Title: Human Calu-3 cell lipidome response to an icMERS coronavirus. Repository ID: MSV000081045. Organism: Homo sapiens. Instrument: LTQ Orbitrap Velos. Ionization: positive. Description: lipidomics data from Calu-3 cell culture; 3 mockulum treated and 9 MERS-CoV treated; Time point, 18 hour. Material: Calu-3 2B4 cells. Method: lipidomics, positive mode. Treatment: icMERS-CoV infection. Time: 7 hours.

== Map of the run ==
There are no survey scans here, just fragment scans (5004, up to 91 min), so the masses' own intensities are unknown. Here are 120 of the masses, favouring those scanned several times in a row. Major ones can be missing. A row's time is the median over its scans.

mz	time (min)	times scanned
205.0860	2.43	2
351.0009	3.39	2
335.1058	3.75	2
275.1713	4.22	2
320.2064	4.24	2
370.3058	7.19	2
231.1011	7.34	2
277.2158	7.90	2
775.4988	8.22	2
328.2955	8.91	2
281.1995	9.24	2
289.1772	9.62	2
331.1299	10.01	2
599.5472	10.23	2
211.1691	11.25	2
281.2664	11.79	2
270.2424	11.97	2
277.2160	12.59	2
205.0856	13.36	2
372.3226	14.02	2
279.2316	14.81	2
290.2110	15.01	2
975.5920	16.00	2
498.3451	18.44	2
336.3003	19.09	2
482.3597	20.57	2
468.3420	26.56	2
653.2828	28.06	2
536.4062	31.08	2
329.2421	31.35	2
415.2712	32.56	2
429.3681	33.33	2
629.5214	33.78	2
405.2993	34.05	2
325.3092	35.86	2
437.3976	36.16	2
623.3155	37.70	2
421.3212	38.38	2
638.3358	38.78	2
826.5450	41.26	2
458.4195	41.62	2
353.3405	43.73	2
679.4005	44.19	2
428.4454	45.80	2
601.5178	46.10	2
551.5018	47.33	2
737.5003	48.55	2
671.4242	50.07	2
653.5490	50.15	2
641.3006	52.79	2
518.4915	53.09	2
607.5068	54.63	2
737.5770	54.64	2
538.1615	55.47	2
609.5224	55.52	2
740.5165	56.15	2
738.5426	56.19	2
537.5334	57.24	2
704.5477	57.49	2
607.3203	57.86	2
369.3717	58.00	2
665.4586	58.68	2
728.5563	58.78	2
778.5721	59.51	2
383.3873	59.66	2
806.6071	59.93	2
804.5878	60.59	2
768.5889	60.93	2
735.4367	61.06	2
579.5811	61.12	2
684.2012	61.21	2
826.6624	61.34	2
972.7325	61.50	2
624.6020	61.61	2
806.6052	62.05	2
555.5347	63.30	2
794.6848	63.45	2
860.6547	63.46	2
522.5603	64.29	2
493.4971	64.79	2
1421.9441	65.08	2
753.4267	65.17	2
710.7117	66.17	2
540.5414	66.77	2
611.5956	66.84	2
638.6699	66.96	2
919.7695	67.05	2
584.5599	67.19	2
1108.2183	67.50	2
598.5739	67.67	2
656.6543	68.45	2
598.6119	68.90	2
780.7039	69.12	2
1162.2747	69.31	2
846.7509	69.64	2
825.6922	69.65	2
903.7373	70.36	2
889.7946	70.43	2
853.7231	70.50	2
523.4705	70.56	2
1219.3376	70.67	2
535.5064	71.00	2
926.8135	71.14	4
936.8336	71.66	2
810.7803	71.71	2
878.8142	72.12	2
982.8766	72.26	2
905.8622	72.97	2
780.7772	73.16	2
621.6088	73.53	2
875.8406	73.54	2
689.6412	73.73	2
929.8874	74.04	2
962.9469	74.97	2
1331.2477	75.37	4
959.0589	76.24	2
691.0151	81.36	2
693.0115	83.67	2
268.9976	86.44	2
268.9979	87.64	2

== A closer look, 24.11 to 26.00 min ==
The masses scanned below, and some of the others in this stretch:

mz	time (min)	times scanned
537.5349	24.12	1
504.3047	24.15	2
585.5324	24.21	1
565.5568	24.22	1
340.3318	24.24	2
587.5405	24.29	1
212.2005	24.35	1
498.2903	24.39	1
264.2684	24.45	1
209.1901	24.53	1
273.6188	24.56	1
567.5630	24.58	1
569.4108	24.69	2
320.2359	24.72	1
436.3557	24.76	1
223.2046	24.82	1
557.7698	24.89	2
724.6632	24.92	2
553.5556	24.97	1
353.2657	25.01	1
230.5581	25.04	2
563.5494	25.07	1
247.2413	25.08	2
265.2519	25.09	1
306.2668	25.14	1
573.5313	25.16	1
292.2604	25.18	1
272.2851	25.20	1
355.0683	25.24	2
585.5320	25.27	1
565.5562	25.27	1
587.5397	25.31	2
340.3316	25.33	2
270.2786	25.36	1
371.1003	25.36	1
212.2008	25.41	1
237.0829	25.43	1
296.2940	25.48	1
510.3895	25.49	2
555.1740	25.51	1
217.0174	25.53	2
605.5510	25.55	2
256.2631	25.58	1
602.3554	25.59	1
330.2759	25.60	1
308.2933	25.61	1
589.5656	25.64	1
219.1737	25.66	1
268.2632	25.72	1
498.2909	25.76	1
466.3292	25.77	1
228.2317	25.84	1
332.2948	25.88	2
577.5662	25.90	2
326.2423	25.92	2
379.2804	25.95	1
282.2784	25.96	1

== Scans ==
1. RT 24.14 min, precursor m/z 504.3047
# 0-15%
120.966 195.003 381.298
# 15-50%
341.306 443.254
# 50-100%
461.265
[M+Na]+ of LPE 18:0, C23H48NO7P; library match, given at the level the spectrum supports. Branching and the place of the chain on the backbone are not determined. Belongs to lysophosphatidylethanolamine.
Fragment ions: 195.003 = C3H9NaO6P+; 341.306 = C21H41O3+ (loss of C2H7NNaO4P); 381.298 = C21H42NaO4+ (loss of C2H6NO3P); 443.254 = C21H41NaO6P+ (loss of C2H7NO); 461.265 = C21H43NaO7P+ (loss of C2H5N)

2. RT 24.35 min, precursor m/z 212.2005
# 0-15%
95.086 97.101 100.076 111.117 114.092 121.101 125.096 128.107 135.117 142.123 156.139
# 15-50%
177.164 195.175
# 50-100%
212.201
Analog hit: delta-Tridecalactone | CCCCCCCCC1CCCC(=O)O1 | [M+H]+ | delta -0.9840 | +HN -O. 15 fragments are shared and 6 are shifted. So [M+H]+ of C13H25NO. Likely change: O replaced by NH (such as acid to amide). The scaffold is a hypothesis.
Fragment ions: 95.086 = C7H11+ (loss of C6H15NO); 97.101 = C7H13+ (loss of C6H13NO); 100.076 = C5H10NO+ (loss of C8H16); 111.117 = C8H15+ (loss of C5H11NO); 114.092 = C6H12NO+ (loss of C7H14); 125.096 = C8H13O+ (loss of C5H13N); 128.107 = C7H14NO+ (loss of C6H12); 135.117 = C10H15+; 142.123 = C8H16NO+ (loss of C5H10); 156.139 = C9H18NO+ (loss of C4H8); 177.164 = C13H21+ (loss of H2O + NH3); 195.175 = C13H23O+ (loss of NH3); 212.201 = C13H26NO+ precursor

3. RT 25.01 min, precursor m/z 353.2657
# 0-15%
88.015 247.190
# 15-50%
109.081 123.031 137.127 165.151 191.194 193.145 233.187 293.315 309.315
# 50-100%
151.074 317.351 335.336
No confident match or formula.

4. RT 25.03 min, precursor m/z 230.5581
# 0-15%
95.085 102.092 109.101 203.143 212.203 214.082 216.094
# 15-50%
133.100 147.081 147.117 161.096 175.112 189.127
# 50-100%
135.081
Not annotated.

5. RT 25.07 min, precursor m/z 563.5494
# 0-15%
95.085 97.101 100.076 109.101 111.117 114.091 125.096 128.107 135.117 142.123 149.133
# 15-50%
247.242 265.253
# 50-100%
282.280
Composition C36H71N2O2+; not identified further. (p = 1.00). Class: Fatty Acyls.
Fragment ions: 95.085 = C7H11+; 97.101 = C7H13+; 100.076 = C5H10NO+; 109.101 = C8H13+; 111.117 = C8H15+; 114.091 = C6H12NO+; 125.096 = C8H13O+; 128.107 = C7H14NO+; 135.117 = C10H15+; 142.123 = C8H16NO+; 149.133 = C11H17+; 247.242 = C18H31+; 265.253 = C18H33O+; 282.280 = C18H36NO+

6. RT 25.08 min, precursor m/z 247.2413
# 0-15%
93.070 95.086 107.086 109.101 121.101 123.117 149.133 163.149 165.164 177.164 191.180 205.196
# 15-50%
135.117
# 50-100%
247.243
Composition C18H31+; not identified further. (p = 1.00).
Fragment ions: 93.070 = C7H9+ (loss of C11H22); 95.086 = C7H11+ (loss of C11H20); 107.086 = C8H11+ (loss of C10H20); 109.101 = C8H13+ (loss of C10H18); 121.101 = C9H13+ (loss of C9H18); 123.117 = C9H15+ (loss of C9H16); 135.117 = C10H15+ (loss of C8H16); 149.133 = C11H17+ (loss of C7H14); 163.149 = C12H19+ (loss of C6H12); 165.164 = C12H21+ (loss of C6H10); 177.164 = C13H21+ (loss of C5H10); 191.180 = C14H23+ (loss of C4H8); 205.196 = C15H25+ (loss of C3H6); 247.243 = C18H31+ precursor

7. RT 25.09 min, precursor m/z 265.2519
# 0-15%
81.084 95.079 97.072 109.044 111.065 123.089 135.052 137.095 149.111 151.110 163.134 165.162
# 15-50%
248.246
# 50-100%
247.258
Composition C18H33O+; not identified further. A better scan would help confirm this. Some main peaks are unassigned, so the spectrum may be mixed.

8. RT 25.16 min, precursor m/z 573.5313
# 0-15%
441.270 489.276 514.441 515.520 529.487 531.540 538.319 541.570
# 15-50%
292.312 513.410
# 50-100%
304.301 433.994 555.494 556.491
Composition C35H70N2NaO2+; not identified further. This ion alone may not settle the call.

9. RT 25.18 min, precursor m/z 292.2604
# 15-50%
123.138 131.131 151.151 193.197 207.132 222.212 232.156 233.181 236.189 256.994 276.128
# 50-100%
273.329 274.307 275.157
Ion formula probably C17H35NNaO+. This ion alone may not settle the call. Some main peaks are unassigned, so the spectrum may be mixed.

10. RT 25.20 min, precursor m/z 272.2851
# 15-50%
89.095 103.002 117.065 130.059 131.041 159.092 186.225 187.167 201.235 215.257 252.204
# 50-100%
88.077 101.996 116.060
No confident match or formula.

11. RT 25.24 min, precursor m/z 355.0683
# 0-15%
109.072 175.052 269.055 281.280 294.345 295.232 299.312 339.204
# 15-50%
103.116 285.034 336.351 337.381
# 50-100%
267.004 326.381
Likely siloxane background ion. A better scan would help confirm this. (p = 0.93)

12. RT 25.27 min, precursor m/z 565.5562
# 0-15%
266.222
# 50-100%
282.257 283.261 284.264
Ion formula probably C36H71N2O2+. The selected precursor is its M+2 isotope peak.

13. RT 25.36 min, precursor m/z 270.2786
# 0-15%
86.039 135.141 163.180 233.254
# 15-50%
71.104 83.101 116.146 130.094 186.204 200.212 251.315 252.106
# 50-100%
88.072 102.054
Ion formula probably C17H36NO+. Some main peaks are unassigned, so the spectrum may be mixed.

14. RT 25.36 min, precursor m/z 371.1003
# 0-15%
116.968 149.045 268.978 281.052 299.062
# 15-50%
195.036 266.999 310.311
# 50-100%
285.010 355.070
Likely siloxane background ion. (p = 0.95)

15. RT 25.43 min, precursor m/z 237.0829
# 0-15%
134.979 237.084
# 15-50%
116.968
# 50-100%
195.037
Likely inorganic or metal-containing ion. (p = 0.93)

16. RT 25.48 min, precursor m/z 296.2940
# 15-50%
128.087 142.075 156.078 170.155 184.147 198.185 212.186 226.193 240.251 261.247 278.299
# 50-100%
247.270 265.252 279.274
Ion formula probably C19H38NO+. Some main peaks are unassigned, so the spectrum may be mixed.

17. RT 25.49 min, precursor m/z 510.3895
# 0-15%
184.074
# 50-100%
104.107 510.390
[M+H]+ of LPC O-18:0, C26H56NO6P; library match, given at the level the spectrum supports. The spectrum gives chain length, not branching or attachment site. Class: ether lysophosphatidylcholine.
Fragment ions: 104.107 = C5H14NO+; 184.074 = C5H15NO4P+; 510.390 = C26H57NO6P+ precursor

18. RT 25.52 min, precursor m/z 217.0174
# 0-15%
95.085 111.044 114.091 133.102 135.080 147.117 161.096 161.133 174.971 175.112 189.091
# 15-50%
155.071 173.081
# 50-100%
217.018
By mass alone: 111.044 C6H7O2+.

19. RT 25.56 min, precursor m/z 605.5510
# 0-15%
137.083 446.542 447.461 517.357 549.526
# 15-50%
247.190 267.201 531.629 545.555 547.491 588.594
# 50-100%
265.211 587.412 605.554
Composition C39H73O4+; not identified further. A better scan would help confirm this. Some main peaks are unassigned, so the spectrum may be mixed.

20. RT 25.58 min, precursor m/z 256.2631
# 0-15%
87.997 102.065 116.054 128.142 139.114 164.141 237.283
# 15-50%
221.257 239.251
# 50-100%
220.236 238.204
Ion formula probably C16H34NO+. A better scan would help confirm this. Some main peaks are unassigned, so the spectrum may be mixed.

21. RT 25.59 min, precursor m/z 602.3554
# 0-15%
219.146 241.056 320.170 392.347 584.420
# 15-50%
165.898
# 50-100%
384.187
Composition C34H49N3NaO5+; not identified further. A better scan would help confirm this.

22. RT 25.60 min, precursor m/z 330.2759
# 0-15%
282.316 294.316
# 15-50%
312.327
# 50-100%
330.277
Composition C20H37NNaO+; not identified further. This ion alone may not settle the call.

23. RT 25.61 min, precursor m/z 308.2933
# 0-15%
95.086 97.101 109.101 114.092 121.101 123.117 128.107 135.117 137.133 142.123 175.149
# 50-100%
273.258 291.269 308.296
Composition C20H38NO+; not identified further. (p = 0.99).
Fragment ions: 95.086 = C7H11+; 97.101 = C7H13+; 109.101 = C8H13+ (loss of C12H25NO); 114.092 = C6H12NO+ (loss of C14H26); 121.101 = C9H13+ (loss of C11H25NO); 123.117 = C9H15+ (loss of C11H23NO); 128.107 = C7H14NO+ (loss of C13H24); 135.117 = C10H15+ (loss of C10H23NO); 137.133 = C10H17+ (loss of C10H21NO); 142.123 = C8H16NO+ (loss of C12H22); 273.258 = C20H33+ (loss of H2O + NH3); 291.269 = C20H35O+ (loss of NH3); 308.296 = C20H38NO+ precursor

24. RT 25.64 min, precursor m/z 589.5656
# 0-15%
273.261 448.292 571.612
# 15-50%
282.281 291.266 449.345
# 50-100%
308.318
[M+H]+ of C38H72N2O2; probably Ethylene dioleamide, CCCCCCCCC=CCCCCCCCC(=O)NCCNC(=O)CCCCCCCC=CCCCCCCCC or a near isomer. A better scan would help confirm this. (p = 0.74).
Fragment ions: 282.281 = C18H36NO+
Chance of each structure for C38H72N2O2 [M+H]+: Ethylene dioleamide, CCCCCCCCC=CCCCCCCCC(=O)NCCNC(=O)CCCCCCCC=CCCCCCCCC, p=32%; something else, p=68%

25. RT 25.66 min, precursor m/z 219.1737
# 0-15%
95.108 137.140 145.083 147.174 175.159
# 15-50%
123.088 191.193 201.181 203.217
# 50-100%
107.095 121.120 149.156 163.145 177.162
Ion formula probably C15H23O+. A better scan would help confirm this. Some main peaks are unassigned, so the spectrum may be mixed.

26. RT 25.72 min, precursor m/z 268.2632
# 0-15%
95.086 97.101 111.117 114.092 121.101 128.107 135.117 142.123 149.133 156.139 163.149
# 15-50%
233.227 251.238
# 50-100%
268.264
Composition C17H34NO+; not identified further. (p = 0.98).
Fragment ions: 95.086 = C7H11+ (loss of C10H23NO); 97.101 = C7H13+ (loss of C10H21NO); 111.117 = C8H15+ (loss of C9H19NO); 114.092 = C6H12NO+ (loss of C11H22); 121.101 = C9H13+; 128.107 = C7H14NO+ (loss of C10H20); 135.117 = C10H15+; 142.123 = C8H16NO+ (loss of C9H18); 156.139 = C9H18NO+ (loss of C8H16); 233.227 = C17H29+ (loss of H2O + NH3); 251.238 = C17H31O+ (loss of NH3); 268.264 = C17H34NO+ precursor

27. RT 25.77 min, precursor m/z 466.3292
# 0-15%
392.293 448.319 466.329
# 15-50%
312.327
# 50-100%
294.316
Likely formula C23H48NO6P ([M+H]+, ion C23H49NO6P+). (p = 0.98). Class: Glycerophospholipids.
Fragment ions: 294.316 = C20H40N+ (loss of C3H9O6P); 312.327 = C20H42NO+ (loss of C3H7O5P); 392.293 = C20H43NO4P+ (loss of C3H6O2); 448.319 = C23H47NO5P+ (loss of H2O); 466.329 = C23H49NO6P+ precursor

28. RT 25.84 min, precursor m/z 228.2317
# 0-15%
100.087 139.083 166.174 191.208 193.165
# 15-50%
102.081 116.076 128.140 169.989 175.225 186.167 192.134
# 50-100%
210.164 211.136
Ion formula probably C14H30NO+. Some main peaks are unassigned, so the spectrum may be mixed.

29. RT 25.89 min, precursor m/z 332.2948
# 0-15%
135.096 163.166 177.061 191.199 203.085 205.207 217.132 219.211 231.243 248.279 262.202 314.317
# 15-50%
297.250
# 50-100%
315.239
Composition C22H38NO+; not identified further. A better scan would help confirm this. Some main peaks are unassigned, so the spectrum may be mixed.

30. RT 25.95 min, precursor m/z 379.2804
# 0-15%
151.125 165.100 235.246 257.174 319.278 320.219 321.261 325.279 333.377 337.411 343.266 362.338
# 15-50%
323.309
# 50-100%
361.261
Composition C21H40NaO4+; not identified further. This ion alone may not settle the call. Some main peaks are unassigned, so the spectrum may be mixed.

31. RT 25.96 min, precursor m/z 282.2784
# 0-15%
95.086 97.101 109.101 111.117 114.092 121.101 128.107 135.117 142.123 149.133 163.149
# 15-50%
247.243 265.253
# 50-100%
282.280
Lipid FA 18:1 amide (C18H35NO, [M+H]+), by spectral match. The chain is known only by its carbons and double bonds. Class: fatty acid amide.
Fragment ions: 95.086 = C7H11+ (loss of C11H25NO); 97.101 = C7H13+ (loss of C11H23NO); 109.101 = C8H13+ (loss of C10H23NO); 111.117 = C8H15+ (loss of C10H21NO); 114.092 = C6H12NO+ (loss of C12H24); 121.101 = C9H13+; 128.107 = C7H14NO+ (loss of C11H22); 135.117 = C10H15+; 142.123 = C8H16NO+ (loss of C10H20); 149.133 = C11H17+; 247.243 = C18H31+ (loss of H2O + NH3); 265.253 = C18H33O+ (loss of NH3); 282.280 = C18H36NO+ precursor

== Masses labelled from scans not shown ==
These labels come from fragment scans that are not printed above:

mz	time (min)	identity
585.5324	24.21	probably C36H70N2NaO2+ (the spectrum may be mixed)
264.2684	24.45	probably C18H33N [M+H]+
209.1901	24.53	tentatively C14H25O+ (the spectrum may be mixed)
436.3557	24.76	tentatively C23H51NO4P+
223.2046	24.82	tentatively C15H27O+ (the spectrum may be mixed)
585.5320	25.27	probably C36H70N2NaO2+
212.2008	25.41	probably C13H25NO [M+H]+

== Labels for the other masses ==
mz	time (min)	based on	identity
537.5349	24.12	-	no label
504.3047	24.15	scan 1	putatively LPE 18:0, C23H48NO7P [M+Na]+
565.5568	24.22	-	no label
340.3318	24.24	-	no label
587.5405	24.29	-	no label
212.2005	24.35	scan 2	probably C13H25NO [M+H]+
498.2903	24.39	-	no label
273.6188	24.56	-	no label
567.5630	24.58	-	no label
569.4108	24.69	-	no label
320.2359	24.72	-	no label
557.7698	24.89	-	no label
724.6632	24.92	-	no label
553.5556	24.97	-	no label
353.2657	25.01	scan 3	no label
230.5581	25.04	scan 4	no label
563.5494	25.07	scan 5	C36H71N2O2+
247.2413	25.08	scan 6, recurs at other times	C18H31+ (perhaps background, or a peak's tail)
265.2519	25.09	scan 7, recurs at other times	probably C18H33O+ (the spectrum may be mixed) (perhaps background, or a peak's tail)
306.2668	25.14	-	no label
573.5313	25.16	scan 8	probably C35H70N2NaO2+
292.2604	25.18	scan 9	tentatively C17H35NNaO+ (the spectrum may be mixed)
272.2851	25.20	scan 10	no label
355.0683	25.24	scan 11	probably a siloxane background ion
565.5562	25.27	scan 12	perhaps an isotope peak of C36H71N2O2+
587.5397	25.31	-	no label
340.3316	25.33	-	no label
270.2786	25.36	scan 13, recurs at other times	tentatively C17H36NO+ (the spectrum may be mixed) (perhaps background, or a peak's tail)
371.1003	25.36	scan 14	probably a siloxane background ion
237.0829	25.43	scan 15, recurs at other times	probably an inorganic or metal-containing ion (perhaps background, or a peak's tail)
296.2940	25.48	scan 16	tentatively C19H38NO+ (the spectrum may be mixed)
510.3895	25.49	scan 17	putatively LPC O-18:0, C26H56NO6P [M+H]+
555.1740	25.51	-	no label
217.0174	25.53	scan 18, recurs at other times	no label (perhaps background, or a peak's tail)
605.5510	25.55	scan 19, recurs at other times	probably C39H73O4+ (the spectrum may be mixed) (perhaps background, or a peak's tail)
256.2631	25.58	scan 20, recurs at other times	tentatively C16H34NO+ (the spectrum may be mixed) (perhaps background, or a peak's tail)
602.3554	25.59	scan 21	probably C34H49N3NaO5+
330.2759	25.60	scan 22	probably C20H37NNaO+
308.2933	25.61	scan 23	C20H38NO+
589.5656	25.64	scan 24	likely Ethylene dioleamide or an isomer, C38H72N2O2 [M+H]+, usually a lab contaminant
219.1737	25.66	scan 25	tentatively C15H23O+ (the spectrum may be mixed)
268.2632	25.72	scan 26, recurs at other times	C17H34NO+ (perhaps background, or a peak's tail)
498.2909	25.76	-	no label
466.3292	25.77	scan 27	probably C23H48NO6P [M+H]+
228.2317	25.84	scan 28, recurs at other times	tentatively C14H30NO+ (the spectrum may be mixed) (perhaps background, or a peak's tail)
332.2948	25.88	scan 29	probably C22H38NO+ (the spectrum may be mixed)
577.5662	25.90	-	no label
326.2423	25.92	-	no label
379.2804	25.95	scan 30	probably C21H40NaO4+ (the spectrum may be mixed)
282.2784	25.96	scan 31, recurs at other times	putatively FA 18:1 amide, C18H35NO [M+H]+, usually a lab contaminant (perhaps background, or a peak's tail)